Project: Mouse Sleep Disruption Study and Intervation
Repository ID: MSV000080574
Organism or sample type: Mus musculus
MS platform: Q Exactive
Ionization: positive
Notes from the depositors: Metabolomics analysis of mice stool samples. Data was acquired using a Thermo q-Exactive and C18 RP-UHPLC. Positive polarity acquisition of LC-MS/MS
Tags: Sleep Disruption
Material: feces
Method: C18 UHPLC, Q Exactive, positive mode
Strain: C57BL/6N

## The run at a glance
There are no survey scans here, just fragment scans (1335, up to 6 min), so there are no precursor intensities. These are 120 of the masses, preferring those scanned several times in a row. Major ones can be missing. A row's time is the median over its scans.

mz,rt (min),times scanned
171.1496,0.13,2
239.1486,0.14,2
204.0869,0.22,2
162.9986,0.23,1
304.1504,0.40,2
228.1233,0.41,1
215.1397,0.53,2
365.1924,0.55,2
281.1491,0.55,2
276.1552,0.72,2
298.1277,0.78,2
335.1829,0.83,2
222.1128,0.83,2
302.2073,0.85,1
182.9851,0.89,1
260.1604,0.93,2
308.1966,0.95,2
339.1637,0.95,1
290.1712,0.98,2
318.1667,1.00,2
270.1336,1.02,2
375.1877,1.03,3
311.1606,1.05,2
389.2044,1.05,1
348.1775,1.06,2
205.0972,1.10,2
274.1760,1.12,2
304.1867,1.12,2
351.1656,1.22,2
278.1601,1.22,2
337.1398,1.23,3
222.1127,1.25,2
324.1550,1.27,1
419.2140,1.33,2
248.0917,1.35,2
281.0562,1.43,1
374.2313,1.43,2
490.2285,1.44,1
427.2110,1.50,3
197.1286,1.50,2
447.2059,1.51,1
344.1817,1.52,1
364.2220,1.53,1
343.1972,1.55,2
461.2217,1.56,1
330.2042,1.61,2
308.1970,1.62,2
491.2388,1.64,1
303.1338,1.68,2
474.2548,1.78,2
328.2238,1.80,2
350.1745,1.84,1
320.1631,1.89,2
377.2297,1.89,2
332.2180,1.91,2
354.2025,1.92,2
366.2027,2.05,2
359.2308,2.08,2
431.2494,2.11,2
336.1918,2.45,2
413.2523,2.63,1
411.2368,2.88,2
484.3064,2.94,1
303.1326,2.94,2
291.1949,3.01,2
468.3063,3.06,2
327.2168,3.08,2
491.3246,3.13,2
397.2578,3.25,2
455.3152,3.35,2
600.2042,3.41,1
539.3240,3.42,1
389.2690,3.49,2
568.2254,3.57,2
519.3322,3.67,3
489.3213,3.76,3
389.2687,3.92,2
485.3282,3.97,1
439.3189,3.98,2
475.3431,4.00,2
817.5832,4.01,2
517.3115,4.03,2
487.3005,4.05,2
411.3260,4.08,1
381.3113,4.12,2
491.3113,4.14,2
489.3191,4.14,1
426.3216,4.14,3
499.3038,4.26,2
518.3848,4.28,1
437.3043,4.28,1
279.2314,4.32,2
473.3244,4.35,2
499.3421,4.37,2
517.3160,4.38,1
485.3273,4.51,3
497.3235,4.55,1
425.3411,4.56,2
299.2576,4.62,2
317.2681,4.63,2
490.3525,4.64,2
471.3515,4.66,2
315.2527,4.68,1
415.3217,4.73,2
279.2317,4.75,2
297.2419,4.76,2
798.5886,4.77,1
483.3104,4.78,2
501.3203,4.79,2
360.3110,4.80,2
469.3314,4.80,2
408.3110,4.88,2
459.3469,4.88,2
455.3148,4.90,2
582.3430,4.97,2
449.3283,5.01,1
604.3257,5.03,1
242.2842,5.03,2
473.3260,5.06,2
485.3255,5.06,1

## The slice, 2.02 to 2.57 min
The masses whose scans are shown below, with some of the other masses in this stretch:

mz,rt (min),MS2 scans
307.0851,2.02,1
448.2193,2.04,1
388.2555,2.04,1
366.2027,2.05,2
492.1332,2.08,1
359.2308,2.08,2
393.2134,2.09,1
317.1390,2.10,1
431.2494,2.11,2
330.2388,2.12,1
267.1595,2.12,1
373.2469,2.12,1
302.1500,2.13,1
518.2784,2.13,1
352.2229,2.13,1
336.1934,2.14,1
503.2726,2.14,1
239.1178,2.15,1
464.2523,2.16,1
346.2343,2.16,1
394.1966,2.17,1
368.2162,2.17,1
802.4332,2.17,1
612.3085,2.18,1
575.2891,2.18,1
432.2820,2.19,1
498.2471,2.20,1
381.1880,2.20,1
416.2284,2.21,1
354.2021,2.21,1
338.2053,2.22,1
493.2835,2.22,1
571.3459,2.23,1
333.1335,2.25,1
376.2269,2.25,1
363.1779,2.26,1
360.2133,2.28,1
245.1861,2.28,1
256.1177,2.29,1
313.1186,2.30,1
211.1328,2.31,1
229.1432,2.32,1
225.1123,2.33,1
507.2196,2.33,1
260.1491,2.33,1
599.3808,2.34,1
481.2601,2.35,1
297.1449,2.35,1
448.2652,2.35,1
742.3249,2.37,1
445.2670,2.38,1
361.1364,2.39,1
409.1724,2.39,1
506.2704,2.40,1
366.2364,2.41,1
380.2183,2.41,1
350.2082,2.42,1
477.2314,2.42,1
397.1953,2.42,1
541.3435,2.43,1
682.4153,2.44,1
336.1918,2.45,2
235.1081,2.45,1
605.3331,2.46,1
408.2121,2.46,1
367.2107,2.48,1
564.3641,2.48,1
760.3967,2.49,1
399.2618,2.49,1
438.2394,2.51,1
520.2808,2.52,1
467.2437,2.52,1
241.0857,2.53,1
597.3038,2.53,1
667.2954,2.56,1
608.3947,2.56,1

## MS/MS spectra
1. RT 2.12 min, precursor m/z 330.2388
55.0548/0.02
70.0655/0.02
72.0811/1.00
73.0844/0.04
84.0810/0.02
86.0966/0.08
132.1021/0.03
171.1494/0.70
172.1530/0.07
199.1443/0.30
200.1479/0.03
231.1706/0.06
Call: Likely formula C16H31N3O4 ([M+H]+, ion C16H32N3O4+). Estimated probability 0.99.
Assigned peaks: 72.0811 = C4H10N+; 86.0966 = C5H12N+; 171.1494 = C9H19N2O+; 199.1443 = C10H19N2O2+; 231.1706 = C11H23N2O3+
Candidates for C16H31N3O4 [M+H]+, with the chance of each: Val-Val-Leu, CC(C)CC(NC(=O)C(NC(=O)C(N)C(C)C)C(C)C)C(=O)O 0.29; Val-Val-Ile, CCC(C)C(NC(=O)C(NC(=O)C(N)C(C)C)C(C)C)C(=O)O 0.18; not listed 0.53

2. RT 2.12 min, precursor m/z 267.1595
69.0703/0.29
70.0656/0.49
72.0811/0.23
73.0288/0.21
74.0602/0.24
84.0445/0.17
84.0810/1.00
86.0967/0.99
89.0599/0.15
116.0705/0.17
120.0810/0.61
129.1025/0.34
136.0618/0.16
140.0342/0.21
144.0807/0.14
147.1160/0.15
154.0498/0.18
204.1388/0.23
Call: Small ions: 144.0807 C10H10N+, 116.0705 C5H10NO2+, 89.0599 C4H9O2+, 86.0967 C5H12N+, 84.0810 C5H10N+, 74.0602 C3H8NO+, 73.0288 C3H5O2+, 72.0811 C4H10N+, 70.0656 C4H8N+, 69.0703 C5H9+. Possible markers: 89.0599 (polyethylene glycol unit), 86.0967 (leucine or isoleucine immonium), 84.0810 (lysine or pipecolate immonium). No formula scored well. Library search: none.

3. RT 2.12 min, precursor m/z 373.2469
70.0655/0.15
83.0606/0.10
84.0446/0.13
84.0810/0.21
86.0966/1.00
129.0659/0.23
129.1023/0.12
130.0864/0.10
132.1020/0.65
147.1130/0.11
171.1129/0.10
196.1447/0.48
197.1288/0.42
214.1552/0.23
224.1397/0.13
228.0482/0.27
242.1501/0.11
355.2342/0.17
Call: Small ions: 147.1130 C6H15N2O2+, 129.0659 C5H9N2O2+, 86.0966 C5H12N+, 84.0810 C5H10N+, 84.0446 C4H6NO+, 83.0606 C4H7N2+, 70.0655 C4H8N+. Possible markers: 86.0966 (leucine or isoleucine immonium), 84.0810 (lysine or pipecolate immonium), 70.0655 (proline immonium). Ranked ion formulas (unconfirmed): C17H33N4O5+ 0.24. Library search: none.

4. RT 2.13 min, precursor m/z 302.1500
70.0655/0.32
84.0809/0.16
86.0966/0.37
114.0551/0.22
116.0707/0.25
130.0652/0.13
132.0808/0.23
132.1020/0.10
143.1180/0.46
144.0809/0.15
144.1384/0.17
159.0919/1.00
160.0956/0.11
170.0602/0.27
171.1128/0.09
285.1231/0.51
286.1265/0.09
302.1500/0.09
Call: Likely trp-pro, NC(Cc1c[nH]c2ccccc12)C(=O)N1CCCC1C(=O)O or a close isomer (C16H19N3O3, [M+H]+). Estimated probability 0.80. Likely class: Carboxylic acids and derivatives.
Assigned peaks: 70.0655 = C4H8N+; 84.0809 = C5H10N+; 86.0966 = C5H12N+; 114.0551 = C5H8NO2+; 116.0707 = C5H10NO2+; 130.0652 = C9H8N+; 132.0808 = C9H10N+; 132.1020 = C6H14NO2+; 143.1180 = C7H15N2O+; 144.0809 = C10H10N+; 159.0919 = C10H11N2+; 170.0602 = C11H8NO+; 171.1128 = C8H15N2O2+; 285.1231 = C16H17N2O3+; 302.1500 = C16H20N3O3+ precursor

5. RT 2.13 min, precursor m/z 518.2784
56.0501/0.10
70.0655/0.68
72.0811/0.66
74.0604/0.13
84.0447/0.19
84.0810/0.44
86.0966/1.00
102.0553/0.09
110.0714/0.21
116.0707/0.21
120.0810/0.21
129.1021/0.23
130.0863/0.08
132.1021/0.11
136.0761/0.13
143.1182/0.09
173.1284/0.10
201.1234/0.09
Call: Ion formula probably C22H40N5O9+. This ion alone may not settle the call. Estimated probability 0.55.
Assigned peaks: 56.0501 = C3H6N+; 70.0655 = C4H8N+; 72.0811 = C4H10N+; 74.0604 = C3H8NO+; 84.0447 = C4H6NO+; 84.0810 = C5H10N+; 86.0966 = C5H12N+; 102.0553 = C4H8NO2+; 110.0714 = C5H8N3+; 116.0707 = C5H10NO2+; 132.1021 = C6H14NO2+; 136.0761 = C8H10NO+; 143.1182 = C7H15N2O+; 173.1284 = C8H17N2O2+; 201.1234 = C9H17N2O3+

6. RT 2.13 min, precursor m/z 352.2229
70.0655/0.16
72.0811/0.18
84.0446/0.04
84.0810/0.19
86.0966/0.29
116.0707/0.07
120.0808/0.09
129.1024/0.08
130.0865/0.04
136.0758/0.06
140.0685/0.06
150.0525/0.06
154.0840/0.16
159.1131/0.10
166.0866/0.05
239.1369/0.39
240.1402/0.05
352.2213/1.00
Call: Comes out with scan 1, and together they fit one molecule, C16H31N3O4, as [M+H]+ there and [M+Na]+ here. The ion is then C16H31N3NaO4+.
Assigned peaks: 70.0655 = C4H8N+; 72.0811 = C4H10N+; 84.0446 = C4H6NO+; 84.0810 = C5H10N+; 86.0966 = C5H12N+; 116.0707 = C5H10NO2+; 136.0758 = C8H10NO+; 140.0685 = C5H11NNaO2+; 150.0525 = C6H9NNaO2+; 154.0840 = C6H13NNaO2+; 159.1131 = C7H15N2O2+; 166.0866 = C9H12NO2+; 239.1369 = C10H20N2NaO3+; 352.2213 = C16H31N3NaO4+ precursor
Candidates for C16H31N3O4 [M+Na]+, with the chance of each: Val-Val-Ile, CCC(C)C(NC(=O)C(NC(=O)C(N)C(C)C)C(C)C)C(=O)O 0.10; Val-Val-Leu, CC(C)CC(NC(=O)C(NC(=O)C(N)C(C)C)C(C)C)C(=O)O 0.03; not listed 0.87

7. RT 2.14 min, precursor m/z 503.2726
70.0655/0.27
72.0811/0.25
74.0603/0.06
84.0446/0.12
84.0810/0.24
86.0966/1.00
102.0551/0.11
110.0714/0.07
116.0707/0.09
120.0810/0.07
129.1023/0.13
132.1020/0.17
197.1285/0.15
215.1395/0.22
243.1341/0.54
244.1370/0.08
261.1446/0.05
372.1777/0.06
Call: Likely formula C22H38N4O9 ([M+H]+, ion C22H39N4O9+). Estimated probability 0.74.
Assigned peaks: 70.0655 = C4H8N+; 72.0811 = C4H10N+; 74.0603 = C3H8NO+; 84.0446 = C4H6NO+; 84.0810 = C5H10N+; 86.0966 = C5H12N+; 102.0551 = C4H8NO2+; 110.0714 = C5H8N3+; 116.0707 = C5H10NO2+; 132.1020 = C6H14NO2+; 197.1285 = C10H17N2O2+; 215.1395 = C10H19N2O3+; 243.1341 = C11H19N2O4+; 261.1446 = C11H21N2O5+; 372.1777 = C16H26N3O7+
Candidates for C22H38N4O9 [M+H]+, with the chance of each: CC(C)CC(N)C(=O)NC(CCC(=O)O)C(=O)NC(CCC(=O)O)C(=O)NC(CC(C)C)C(=O)O 0.13; not listed 0.87

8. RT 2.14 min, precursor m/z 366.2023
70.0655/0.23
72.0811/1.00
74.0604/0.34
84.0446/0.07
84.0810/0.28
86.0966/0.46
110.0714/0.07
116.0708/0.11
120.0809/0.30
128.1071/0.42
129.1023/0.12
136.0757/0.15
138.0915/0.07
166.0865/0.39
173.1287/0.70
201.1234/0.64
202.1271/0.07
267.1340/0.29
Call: Tentatively Ser-Ile-Phe, CCC(C)C(NC(=O)C(N)CO)C(=O)NC(Cc1ccccc1)C(=O)O or a related isomer (C18H27N3O5, [M+H]+). Estimated probability 0.51. Likely class: Polypeptides.
Assigned peaks: 70.0655 = C4H8N+; 72.0811 = C4H10N+; 74.0604 = C3H8NO+; 84.0446 = C4H6NO+; 84.0810 = C5H10N+; 86.0966 = C5H12N+; 110.0714 = C5H8N3+; 116.0708 = C5H10NO2+; 128.1071 = C7H14NO+; 136.0757 = C8H10NO+; 138.0915 = C8H12NO+; 166.0865 = C9H12NO2+; 173.1287 = C8H17N2O2+; 201.1234 = C9H17N2O3+; 267.1340 = C13H19N2O4+

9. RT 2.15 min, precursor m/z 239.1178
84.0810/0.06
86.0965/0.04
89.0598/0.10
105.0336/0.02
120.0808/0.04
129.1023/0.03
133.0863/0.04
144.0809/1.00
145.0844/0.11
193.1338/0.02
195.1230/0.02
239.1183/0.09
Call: Ion formula probably C15H15N2O+. Estimated probability 0.62.
Assigned peaks: 84.0810 = C5H10N+; 144.0809 = C10H10N+; 239.1183 = C15H15N2O+ precursor
Candidates for C15H14N2O [M+H]+, with the chance of each: O=c1ccccn1CCc1c[nH]c2ccccc12 (in silico) 0.11; 1-[2-(1H-indol-3-yl)ethyl]pyrrole-2-carbaldehyde, O=Cc1cccn1CCc1c[nH]c2ccccc12 0.05; not listed 0.84

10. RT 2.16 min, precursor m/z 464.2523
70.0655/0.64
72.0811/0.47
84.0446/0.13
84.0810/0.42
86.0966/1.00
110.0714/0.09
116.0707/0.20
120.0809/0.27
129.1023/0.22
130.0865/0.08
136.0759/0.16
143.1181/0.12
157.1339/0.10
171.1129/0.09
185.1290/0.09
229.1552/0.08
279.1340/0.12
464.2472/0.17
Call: Small ions: 116.0707 C5H10NO2+, 86.0966 C5H12N+, 84.0810 C5H10N+, 84.0446 C4H6NO+, 72.0811 C4H10N+, 70.0655 C4H8N+. Possible markers: 86.0966 (leucine or isoleucine immonium), 84.0810 (lysine or pipecolate immonium), 70.0655 (proline immonium). No formula scored well. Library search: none.

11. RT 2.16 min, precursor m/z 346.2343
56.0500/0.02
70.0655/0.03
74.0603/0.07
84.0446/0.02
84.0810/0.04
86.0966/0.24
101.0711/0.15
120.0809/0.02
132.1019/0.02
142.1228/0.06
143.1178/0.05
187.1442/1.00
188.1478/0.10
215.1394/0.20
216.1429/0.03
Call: Likely formula C16H31N3O5 ([M+H]+, ion C16H32N3O5+). Estimated probability 0.98. Likely class: Polypeptides.
Assigned peaks: 74.0603 = C3H8NO+; 86.0966 = C5H12N+; 101.0711 = C4H9N2O+; 142.1228 = C8H16NO+; 143.1178 = C7H15N2O+; 187.1442 = C9H19N2O2+; 215.1394 = C10H19N2O3+
Candidates for C16H31N3O5 [M+H]+, with the chance of each: Thr-Ile-Ile, CCC(C)C(NC(=O)C(NC(=O)C(N)C(C)O)C(C)CC)C(=O)O 0.13; Thr-Ile-Leu, CCC(C)C(NC(=O)C(N)C(C)O)C(=O)NC(CC(C)C)C(=O)O 0.07; Thr-Leu-Ile, CCC(C)C(NC(=O)C(CC(C)C)NC(=O)C(N)C(C)O)C(=O)O 0.05; not listed 0.75

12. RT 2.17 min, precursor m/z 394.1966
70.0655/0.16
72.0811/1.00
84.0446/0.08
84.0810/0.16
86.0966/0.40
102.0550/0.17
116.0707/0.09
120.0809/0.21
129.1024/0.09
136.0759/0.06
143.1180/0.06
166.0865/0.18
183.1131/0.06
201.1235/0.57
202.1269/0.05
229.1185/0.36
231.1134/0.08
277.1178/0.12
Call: Tentatively Val-Glu-Phe, CC(C)C(N)C(=O)NC(CCC(=O)O)C(=O)NC(Cc1ccccc1)C(=O)O or a related isomer (C19H27N3O6, [M+H]+). Estimated probability 0.69.
Assigned peaks: 70.0655 = C4H8N+; 72.0811 = C4H10N+; 84.0446 = C4H6NO+; 84.0810 = C5H10N+; 86.0966 = C5H12N+; 102.0550 = C4H8NO2+; 116.0707 = C5H10NO2+; 136.0759 = C8H10NO+; 143.1180 = C7H15N2O+; 166.0865 = C9H12NO2+; 183.1131 = C9H15N2O2+; 201.1235 = C9H17N2O3+; 229.1185 = C10H17N2O4+; 231.1134 = C13H15N2O2+; 277.1178 = C14H17N2O4+

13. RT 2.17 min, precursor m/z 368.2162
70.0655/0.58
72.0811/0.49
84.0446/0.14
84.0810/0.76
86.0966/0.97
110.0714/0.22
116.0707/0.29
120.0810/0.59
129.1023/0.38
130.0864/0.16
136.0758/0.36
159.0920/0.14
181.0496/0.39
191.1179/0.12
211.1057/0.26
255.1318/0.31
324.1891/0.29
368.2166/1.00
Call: Elutes with scan 11, and the two masses fit one molecule, C16H31N3O5, as [M+H]+ there and [M+Na]+ here. The ion is then C16H31N3NaO5+.
Assigned peaks: 70.0655 = C4H8N+; 72.0811 = C4H10N+; 84.0446 = C4H6NO+; 84.0810 = C5H10N+; 86.0966 = C5H12N+; 110.0714 = C5H8N3+; 116.0707 = C5H10NO2+; 136.0758 = C8H10NO+; 159.0920 = C10H11N2+; 181.0496 = C9H9O4+; 191.1179 = C11H15N2O+; 211.1057 = C8H16N2NaO3+; 255.1318 = C10H20N2NaO4+; 324.1891 = C14H27N3NaO4+; 368.2166 = C16H31N3NaO5+ precursor

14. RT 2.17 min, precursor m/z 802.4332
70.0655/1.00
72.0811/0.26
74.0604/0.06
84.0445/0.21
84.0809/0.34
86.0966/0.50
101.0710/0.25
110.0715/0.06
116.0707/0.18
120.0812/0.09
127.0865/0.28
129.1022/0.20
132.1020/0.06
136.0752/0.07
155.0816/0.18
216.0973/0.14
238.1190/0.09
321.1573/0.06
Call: Small ions: 116.0707 C5H10NO2+, 101.0710 C4H9N2O+, 86.0966 C5H12N+, 84.0809 C5H10N+, 84.0445 C4H6NO+, 74.0604 C3H8NO+, 72.0811 C4H10N+, 70.0655 C4H8N+. Possible markers: 86.0966 (leucine or isoleucine immonium), 84.0809 (lysine or pipecolate immonium), 84.0445 (glutamate or glutamine fragment). No formula scored well. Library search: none.

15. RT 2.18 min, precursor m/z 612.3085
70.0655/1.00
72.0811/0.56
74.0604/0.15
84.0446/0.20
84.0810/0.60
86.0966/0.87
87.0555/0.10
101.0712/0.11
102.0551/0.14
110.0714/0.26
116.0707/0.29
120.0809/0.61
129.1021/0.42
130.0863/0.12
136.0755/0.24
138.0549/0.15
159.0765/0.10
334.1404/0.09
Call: Small ions: 159.0765 C6H11N2O3+, 116.0707 C5H10NO2+, 102.0551 C4H8NO2+, 101.0712 C4H9N2O+, 87.0555 C3H7N2O+, 86.0966 C5H12N+, 84.0810 C5H10N+, 84.0446 C4H6NO+, 74.0604 C3H8NO+, 72.0811 C4H10N+, 70.0655 C4H8N+. Possible markers: 86.0966 (leucine or isoleucine immonium), 84.0810 (lysine or pipecolate immonium), 84.0446 (glutamate or glutamine fragment). No formula scored well. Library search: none.

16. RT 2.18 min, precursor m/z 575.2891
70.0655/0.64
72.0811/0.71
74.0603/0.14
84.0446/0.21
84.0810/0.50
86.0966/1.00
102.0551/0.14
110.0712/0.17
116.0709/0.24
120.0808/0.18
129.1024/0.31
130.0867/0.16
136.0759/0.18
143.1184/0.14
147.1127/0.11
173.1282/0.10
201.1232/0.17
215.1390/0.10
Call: Ion formula probably C24H43N6O8S+. This ion alone may not settle the call. Estimated probability 0.77.
Assigned peaks: 70.0655 = C4H8N+; 72.0811 = C4H10N+; 74.0603 = C3H8NO+; 84.0446 = C4H6NO+; 84.0810 = C5H10N+; 86.0966 = C5H12N+; 102.0551 = C4H8NO2+; 110.0712 = C5H8N3+; 116.0709 = C5H10NO2+; 136.0759 = C8H10NO+; 143.1184 = C7H15N2O+; 147.1127 = C6H15N2O2+; 173.1282 = C8H17N2O2+; 201.1232 = C9H17N2O3+; 215.1390 = C10H19N2O3+

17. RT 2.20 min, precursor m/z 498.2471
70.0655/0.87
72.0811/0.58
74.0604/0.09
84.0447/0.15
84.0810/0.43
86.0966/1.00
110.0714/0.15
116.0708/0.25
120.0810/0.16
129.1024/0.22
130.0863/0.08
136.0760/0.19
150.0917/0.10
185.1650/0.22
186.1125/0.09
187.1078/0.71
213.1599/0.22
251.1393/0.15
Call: Small ions: 116.0708 C5H10NO2+, 86.0966 C5H12N+, 84.0810 C5H10N+, 84.0447 C4H6NO+, 74.0604 C3H8NO+, 72.0811 C4H10N+, 70.0655 C4H8N+. Possible markers: 86.0966 (leucine or isoleucine immonium), 84.0810 (lysine or pipecolate immonium), 70.0655 (proline immonium). No formula scored well. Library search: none.

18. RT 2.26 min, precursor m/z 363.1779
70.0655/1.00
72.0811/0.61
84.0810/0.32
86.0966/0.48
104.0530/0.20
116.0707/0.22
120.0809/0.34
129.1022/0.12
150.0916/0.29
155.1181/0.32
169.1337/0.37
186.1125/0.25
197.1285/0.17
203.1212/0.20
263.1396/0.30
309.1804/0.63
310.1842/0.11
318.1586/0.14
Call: Small ions: 116.0707 C5H10NO2+, 86.0966 C5H12N+, 84.0810 C5H10N+, 72.0811 C4H10N+, 70.0655 C4H8N+. Possible markers: 86.0966 (leucine or isoleucine immonium), 84.0810 (lysine or pipecolate immonium), 70.0655 (proline immonium). No formula scored well. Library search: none.

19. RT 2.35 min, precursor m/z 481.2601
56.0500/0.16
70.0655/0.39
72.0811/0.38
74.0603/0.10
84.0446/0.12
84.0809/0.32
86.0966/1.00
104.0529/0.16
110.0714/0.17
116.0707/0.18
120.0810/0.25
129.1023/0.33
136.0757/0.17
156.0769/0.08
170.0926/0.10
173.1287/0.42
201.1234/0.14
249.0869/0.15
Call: Small ions: 116.0707 C5H10NO2+, 86.0966 C5H12N+, 84.0809 C5H10N+, 84.0446 C4H6NO+, 74.0603 C3H8NO+, 72.0811 C4H10N+, 70.0655 C4H8N+, 56.0500 C3H6N+. Possible markers: 86.0966 (leucine or isoleucine immonium), 84.0809 (lysine or pipecolate immonium), 70.0655 (proline immonium). No formula scored well. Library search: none.

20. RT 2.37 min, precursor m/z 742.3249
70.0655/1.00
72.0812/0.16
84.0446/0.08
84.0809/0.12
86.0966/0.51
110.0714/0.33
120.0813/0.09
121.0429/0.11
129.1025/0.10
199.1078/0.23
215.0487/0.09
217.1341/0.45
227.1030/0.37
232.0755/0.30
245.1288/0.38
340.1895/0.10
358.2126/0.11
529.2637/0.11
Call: Ion formula probably C36H48N5O12+. This ion alone may not settle the call. Estimated probability 0.59.
Assigned peaks: 70.0655 = C4H8N+; 72.0812 = C4H10N+; 84.0446 = C4H6NO+; 84.0809 = C5H10N+; 86.0966 = C5H12N+; 110.0714 = C5H8N3+; 199.1078 = C9H15N2O3+; 217.1341 = C13H17N2O+; 227.1030 = C10H15N2O4+; 232.0755 = C16H10NO+; 245.1288 = C14H17N2O2+; 358.2126 = C20H28N3O3+

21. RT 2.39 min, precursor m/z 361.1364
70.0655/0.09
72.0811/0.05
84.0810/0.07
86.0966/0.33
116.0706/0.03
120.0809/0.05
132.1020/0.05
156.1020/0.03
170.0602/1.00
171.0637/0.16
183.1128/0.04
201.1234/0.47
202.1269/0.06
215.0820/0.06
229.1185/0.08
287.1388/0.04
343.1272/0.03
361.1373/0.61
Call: Likely formula C16H22N2O6 ([M+Na]+, ion C16H22N2NaO6+). This ion alone may not settle the call. Estimated probability 0.76.
Assigned peaks: 70.0655 = C4H8N+; 72.0811 = C4H10N+; 84.0810 = C5H10N+; 86.0966 = C5H12N+; 132.1020 = C6H14NO2+; 170.0602 = C11H8NO+; 183.1128 = C9H15N2O2+; 201.1234 = C9H17N2O3+; 229.1185 = C10H17N2O4+; 361.1373 = C16H22N2NaO6+ precursor

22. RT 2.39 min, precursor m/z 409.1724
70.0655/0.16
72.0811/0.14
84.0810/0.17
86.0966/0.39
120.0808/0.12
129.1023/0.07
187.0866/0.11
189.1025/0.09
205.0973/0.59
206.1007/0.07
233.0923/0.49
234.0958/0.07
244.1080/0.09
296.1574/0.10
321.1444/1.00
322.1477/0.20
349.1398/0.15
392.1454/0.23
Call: Mass differences fit NH3 to 392.1454. Ranked ion formulas (unconfirmed): C18H25N4O7+ 0.65. If C18H25N4O7+: fragments: 392.1454 C18H22N3O7+, 349.1398 C17H21N2O6+, 321.1444 C16H21N2O5+, 244.1080 C13H14N3O2+, 233.0923 C12H13N2O3+, 205.0973 C11H13N2O2+, 189.1025 C11H13N2O+, 187.0866 C11H11N2O+, 86.0966 C5H12N+, 84.0810 C5H10N+, 72.0811 C4H10N+, 70.0655 C4H8N+. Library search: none.

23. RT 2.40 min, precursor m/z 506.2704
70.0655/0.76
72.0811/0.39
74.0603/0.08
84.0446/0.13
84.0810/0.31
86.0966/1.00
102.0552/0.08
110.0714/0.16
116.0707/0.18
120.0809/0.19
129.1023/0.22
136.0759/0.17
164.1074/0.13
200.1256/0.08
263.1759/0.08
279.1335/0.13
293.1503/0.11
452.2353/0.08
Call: Ion formula probably C25H37N4O7+. What was isolated is the M+1 isotope of that ion. Estimated probability 0.56.

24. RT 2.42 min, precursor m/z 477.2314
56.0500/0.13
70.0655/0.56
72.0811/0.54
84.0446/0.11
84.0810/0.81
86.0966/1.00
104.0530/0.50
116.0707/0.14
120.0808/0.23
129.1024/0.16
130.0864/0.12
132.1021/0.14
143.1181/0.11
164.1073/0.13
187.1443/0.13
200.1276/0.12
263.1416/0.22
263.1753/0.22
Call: Small ions: 116.0707 C5H10NO2+, 86.0966 C5H12N+, 84.0810 C5H10N+, 84.0446 C4H6NO+, 72.0811 C4H10N+, 70.0655 C4H8N+, 56.0500 C3H6N+. Possible markers: 86.0966 (leucine or isoleucine immonium), 84.0810 (lysine or pipecolate immonium), 70.0655 (proline immonium). No formula scored well. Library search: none.

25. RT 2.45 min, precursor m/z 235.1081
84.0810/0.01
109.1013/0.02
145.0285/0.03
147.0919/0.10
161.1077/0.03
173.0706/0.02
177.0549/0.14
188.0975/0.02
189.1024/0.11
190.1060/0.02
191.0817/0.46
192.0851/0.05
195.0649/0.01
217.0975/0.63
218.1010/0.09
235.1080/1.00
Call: The ion is C12H15N2O3+. Estimated probability 1.00.
Assigned peaks: 145.0285 = C9H5O2+; 147.0919 = C9H11N2+; 161.1077 = C10H13N2+; 177.0549 = C10H9O3+; 189.1024 = C11H13N2O+; 191.0817 = C10H11N2O2+; 217.0975 = C12H13N2O2+; 235.1080 = C12H15N2O3+ precursor

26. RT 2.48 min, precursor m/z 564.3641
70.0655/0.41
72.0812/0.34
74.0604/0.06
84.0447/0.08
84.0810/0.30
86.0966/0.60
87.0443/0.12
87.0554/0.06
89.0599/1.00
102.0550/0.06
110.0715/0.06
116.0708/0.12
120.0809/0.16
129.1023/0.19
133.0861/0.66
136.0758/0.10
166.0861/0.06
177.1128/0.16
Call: The ion is C24H54NO13+. Estimated probability 1.00. Likely class: Organooxygen compounds.
Assigned peaks: 87.0443 = C4H7O2+; 89.0599 = C4H9O2+; 133.0861 = C6H13O3+; 166.0861 = C9H12NO2+; 177.1128 = C8H17O4+

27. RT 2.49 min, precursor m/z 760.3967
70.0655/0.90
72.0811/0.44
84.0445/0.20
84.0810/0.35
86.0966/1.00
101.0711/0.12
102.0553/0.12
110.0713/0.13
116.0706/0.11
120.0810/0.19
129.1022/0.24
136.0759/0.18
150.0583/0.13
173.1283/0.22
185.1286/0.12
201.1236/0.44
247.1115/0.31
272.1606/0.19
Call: Small ions: 116.0706 C5H10NO2+, 102.0553 C4H8NO2+, 101.0711 C4H9N2O+, 86.0966 C5H12N+, 84.0810 C5H10N+, 84.0445 C4H6NO+, 72.0811 C4H10N+, 70.0655 C4H8N+. Possible markers: 86.0966 (leucine or isoleucine immonium), 84.0810 (lysine or pipecolate immonium), 84.0445 (glutamate or glutamine fragment). No formula scored well. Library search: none.

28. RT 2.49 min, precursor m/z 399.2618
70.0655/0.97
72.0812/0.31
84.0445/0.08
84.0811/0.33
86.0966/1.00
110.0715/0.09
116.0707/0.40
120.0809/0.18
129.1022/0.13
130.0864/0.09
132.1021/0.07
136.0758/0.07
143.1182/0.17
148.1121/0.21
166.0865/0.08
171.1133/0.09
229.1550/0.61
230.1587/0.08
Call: Likely formula C19H34N4O5 ([M+H]+, ion C19H35N4O5+). Estimated probability 0.96. Likely class: Polypeptides.
Assigned peaks: 70.0655 = C4H8N+; 72.0812 = C4H10N+; 84.0445 = C4H6NO+; 84.0811 = C5H10N+; 86.0966 = C5H12N+; 110.0715 = C5H8N3+; 116.0707 = C5H10NO2+; 132.1021 = C6H14NO2+; 136.0758 = C8H10NO+; 143.1182 = C7H15N2O+; 148.1121 = C10H14N+; 166.0865 = C9H12NO2+; 171.1133 = C8H15N2O2+; 229.1550 = C11H21N2O3+
Candidates for C19H34N4O5 [M+H]+, with the chance of each: CCC(C)C(NC(=O)CN)C(=O)NC(C(=O)N1CCCC1C(=O)O)C(C)CC (in silico) 0.07; CCC(C)C(NC(=O)CN)C(=O)NC(CC(C)C)C(=O)N1CCCC1C(=O)O (in silico) 0.06; not listed 0.87

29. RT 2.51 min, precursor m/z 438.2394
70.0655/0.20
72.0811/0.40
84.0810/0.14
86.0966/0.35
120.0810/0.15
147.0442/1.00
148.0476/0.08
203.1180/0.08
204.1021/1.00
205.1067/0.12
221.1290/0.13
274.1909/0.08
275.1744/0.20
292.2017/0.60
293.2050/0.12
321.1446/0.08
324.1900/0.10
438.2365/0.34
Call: C25H31N3O4, [M+H]+: Dicoumaroyl Spermidine or an isomer (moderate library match). O=C(C=Cc1ccc(O)cc1)NCCCCNCCCNC(=O)C=Cc1ccc(O)cc1. (Benzene and substituted derivatives).
Assigned peaks: 72.0811 = C4H10N+; 147.0442 = C9H7O2+; 203.1180 = C12H15N2O+; 204.1021 = C12H14NO2+; 221.1290 = C12H17N2O2+; 274.1909 = C16H24N3O+; 275.1744 = C16H23N2O2+; 292.2017 = C16H26N3O2+; 438.2365 = C25H32N3O4+ precursor

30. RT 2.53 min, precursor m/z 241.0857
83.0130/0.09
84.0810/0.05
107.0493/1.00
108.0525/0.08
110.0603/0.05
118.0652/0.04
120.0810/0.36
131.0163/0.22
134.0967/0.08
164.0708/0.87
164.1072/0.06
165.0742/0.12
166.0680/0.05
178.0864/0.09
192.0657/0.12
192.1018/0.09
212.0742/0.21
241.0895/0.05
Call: Small ions: 134.0967 C9H12N+, 84.0810 C5H10N+, 83.0130 C4H3O2+. No formula scored well. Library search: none.

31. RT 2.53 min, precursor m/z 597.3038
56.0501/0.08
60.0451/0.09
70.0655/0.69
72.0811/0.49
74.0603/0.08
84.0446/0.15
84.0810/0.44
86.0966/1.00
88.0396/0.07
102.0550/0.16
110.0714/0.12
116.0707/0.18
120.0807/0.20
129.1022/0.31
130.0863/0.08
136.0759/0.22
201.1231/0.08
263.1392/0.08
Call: Small ions: 116.0707 C5H10NO2+, 102.0550 C4H8NO2+, 88.0396 C3H6NO2+, 86.0966 C5H12N+, 84.0810 C5H10N+, 84.0446 C4H6NO+, 74.0603 C3H8NO+, 72.0811 C4H10N+, 70.0655 C4H8N+, 60.0451 C2H6NO+, 56.0501 C3H6N+. Possible markers: 86.0966 (leucine or isoleucine immonium), 84.0810 (lysine or pipecolate immonium), 84.0446 (glutamate or glutamine fragment). No formula scored well. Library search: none.

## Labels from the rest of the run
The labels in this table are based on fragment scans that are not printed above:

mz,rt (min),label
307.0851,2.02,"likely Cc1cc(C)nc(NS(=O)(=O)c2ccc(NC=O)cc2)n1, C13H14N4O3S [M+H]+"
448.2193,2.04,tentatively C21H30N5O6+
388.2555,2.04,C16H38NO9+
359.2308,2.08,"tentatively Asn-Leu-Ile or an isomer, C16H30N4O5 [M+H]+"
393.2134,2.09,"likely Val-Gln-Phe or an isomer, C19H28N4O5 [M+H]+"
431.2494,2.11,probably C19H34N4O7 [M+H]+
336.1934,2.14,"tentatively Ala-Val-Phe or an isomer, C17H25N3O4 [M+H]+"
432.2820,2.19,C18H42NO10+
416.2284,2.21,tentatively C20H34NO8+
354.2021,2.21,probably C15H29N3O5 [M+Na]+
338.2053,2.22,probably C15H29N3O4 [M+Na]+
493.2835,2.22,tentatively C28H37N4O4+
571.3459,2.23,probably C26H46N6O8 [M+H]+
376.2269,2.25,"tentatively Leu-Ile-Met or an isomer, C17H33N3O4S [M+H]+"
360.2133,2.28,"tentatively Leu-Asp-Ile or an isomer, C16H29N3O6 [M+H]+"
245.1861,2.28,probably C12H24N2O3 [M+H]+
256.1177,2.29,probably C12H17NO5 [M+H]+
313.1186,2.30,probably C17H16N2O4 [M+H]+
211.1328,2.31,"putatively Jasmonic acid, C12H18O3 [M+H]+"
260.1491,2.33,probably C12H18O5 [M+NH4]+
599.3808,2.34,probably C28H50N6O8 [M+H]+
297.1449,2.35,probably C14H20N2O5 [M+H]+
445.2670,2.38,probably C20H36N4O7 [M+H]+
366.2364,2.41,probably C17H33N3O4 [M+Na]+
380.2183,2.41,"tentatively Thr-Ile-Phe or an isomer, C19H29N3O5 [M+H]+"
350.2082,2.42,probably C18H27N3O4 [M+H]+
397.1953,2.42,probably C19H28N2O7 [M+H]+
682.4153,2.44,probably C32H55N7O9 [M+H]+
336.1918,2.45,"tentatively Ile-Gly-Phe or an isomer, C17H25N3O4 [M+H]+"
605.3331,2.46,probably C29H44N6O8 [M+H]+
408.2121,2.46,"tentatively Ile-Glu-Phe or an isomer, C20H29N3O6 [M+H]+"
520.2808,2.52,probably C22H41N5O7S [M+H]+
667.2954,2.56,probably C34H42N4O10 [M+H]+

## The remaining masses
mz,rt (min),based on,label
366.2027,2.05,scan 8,"tentatively Ser-Ile-Phe or an isomer, C18H27N3O5 [M+H]+"
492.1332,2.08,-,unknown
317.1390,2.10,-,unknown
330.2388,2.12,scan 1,probably C16H31N3O4 [M+H]+
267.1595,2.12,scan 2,unknown
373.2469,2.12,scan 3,unknown
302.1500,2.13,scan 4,"likely trp-pro or an isomer, C16H19N3O3 [M+H]+"
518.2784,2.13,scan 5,tentatively C22H40N5O9+
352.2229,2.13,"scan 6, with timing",probably [M+Na]+ of the molecule that gives 330.2388 (C16H31N3O4)
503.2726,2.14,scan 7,probably C22H38N4O9 [M+H]+
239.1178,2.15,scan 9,tentatively C15H15N2O+
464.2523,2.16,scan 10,unknown
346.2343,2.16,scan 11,probably C16H31N3O5 [M+H]+
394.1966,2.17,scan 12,"tentatively Val-Glu-Phe or an isomer, C19H27N3O6 [M+H]+"
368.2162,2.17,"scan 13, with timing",probably [M+Na]+ of the molecule that gives 346.2343 (C16H31N3O5)
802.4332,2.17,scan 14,unknown
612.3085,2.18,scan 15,unknown
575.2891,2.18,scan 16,tentatively C24H43N6O8S+
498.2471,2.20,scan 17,unknown
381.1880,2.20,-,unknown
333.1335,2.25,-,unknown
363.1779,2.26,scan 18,unknown
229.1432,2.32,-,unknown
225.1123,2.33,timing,probably [M+H-H2O]+ of the molecule that gives 260.1491 (C12H18O5)
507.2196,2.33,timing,probably [2M+Na]+ of the molecule that gives 260.1491 (C12H18O5)
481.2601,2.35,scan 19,unknown
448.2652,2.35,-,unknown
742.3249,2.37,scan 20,tentatively C36H48N5O12+
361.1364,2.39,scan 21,probably C16H22N2O6 [M+Na]+
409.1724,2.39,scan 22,unknown
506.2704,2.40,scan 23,perhaps an isotope peak of C25H37N4O7+
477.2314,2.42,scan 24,unknown
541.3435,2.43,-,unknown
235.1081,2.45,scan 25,C12H15N2O3+
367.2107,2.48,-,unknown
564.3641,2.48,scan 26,C24H54NO13+
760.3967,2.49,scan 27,unknown
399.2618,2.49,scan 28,probably C19H34N4O5 [M+H]+
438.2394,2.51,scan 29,"tentatively Dicoumaroyl Spermidine or an isomer, C25H31N3O4 [M+H]+"
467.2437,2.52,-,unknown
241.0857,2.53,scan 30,unknown
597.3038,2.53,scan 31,unknown
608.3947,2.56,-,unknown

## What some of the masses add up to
- At 2.12 min, 2 masses probably come from one molecule, C16H31N3O4: 330.2388 [M+H]+ and 352.2229 [M+Na]+.
- At 2.16 min, 2 masses probably come from one molecule, C16H31N3O5: 346.2343 [M+H]+ and 368.2162 [M+Na]+.
- At 2.33 min, 3 masses probably come from one molecule, C12H18O5: 260.1491 [M+NH4]+, 225.1123 [M+H-H2O]+ and 507.2196 [2M+Na]+.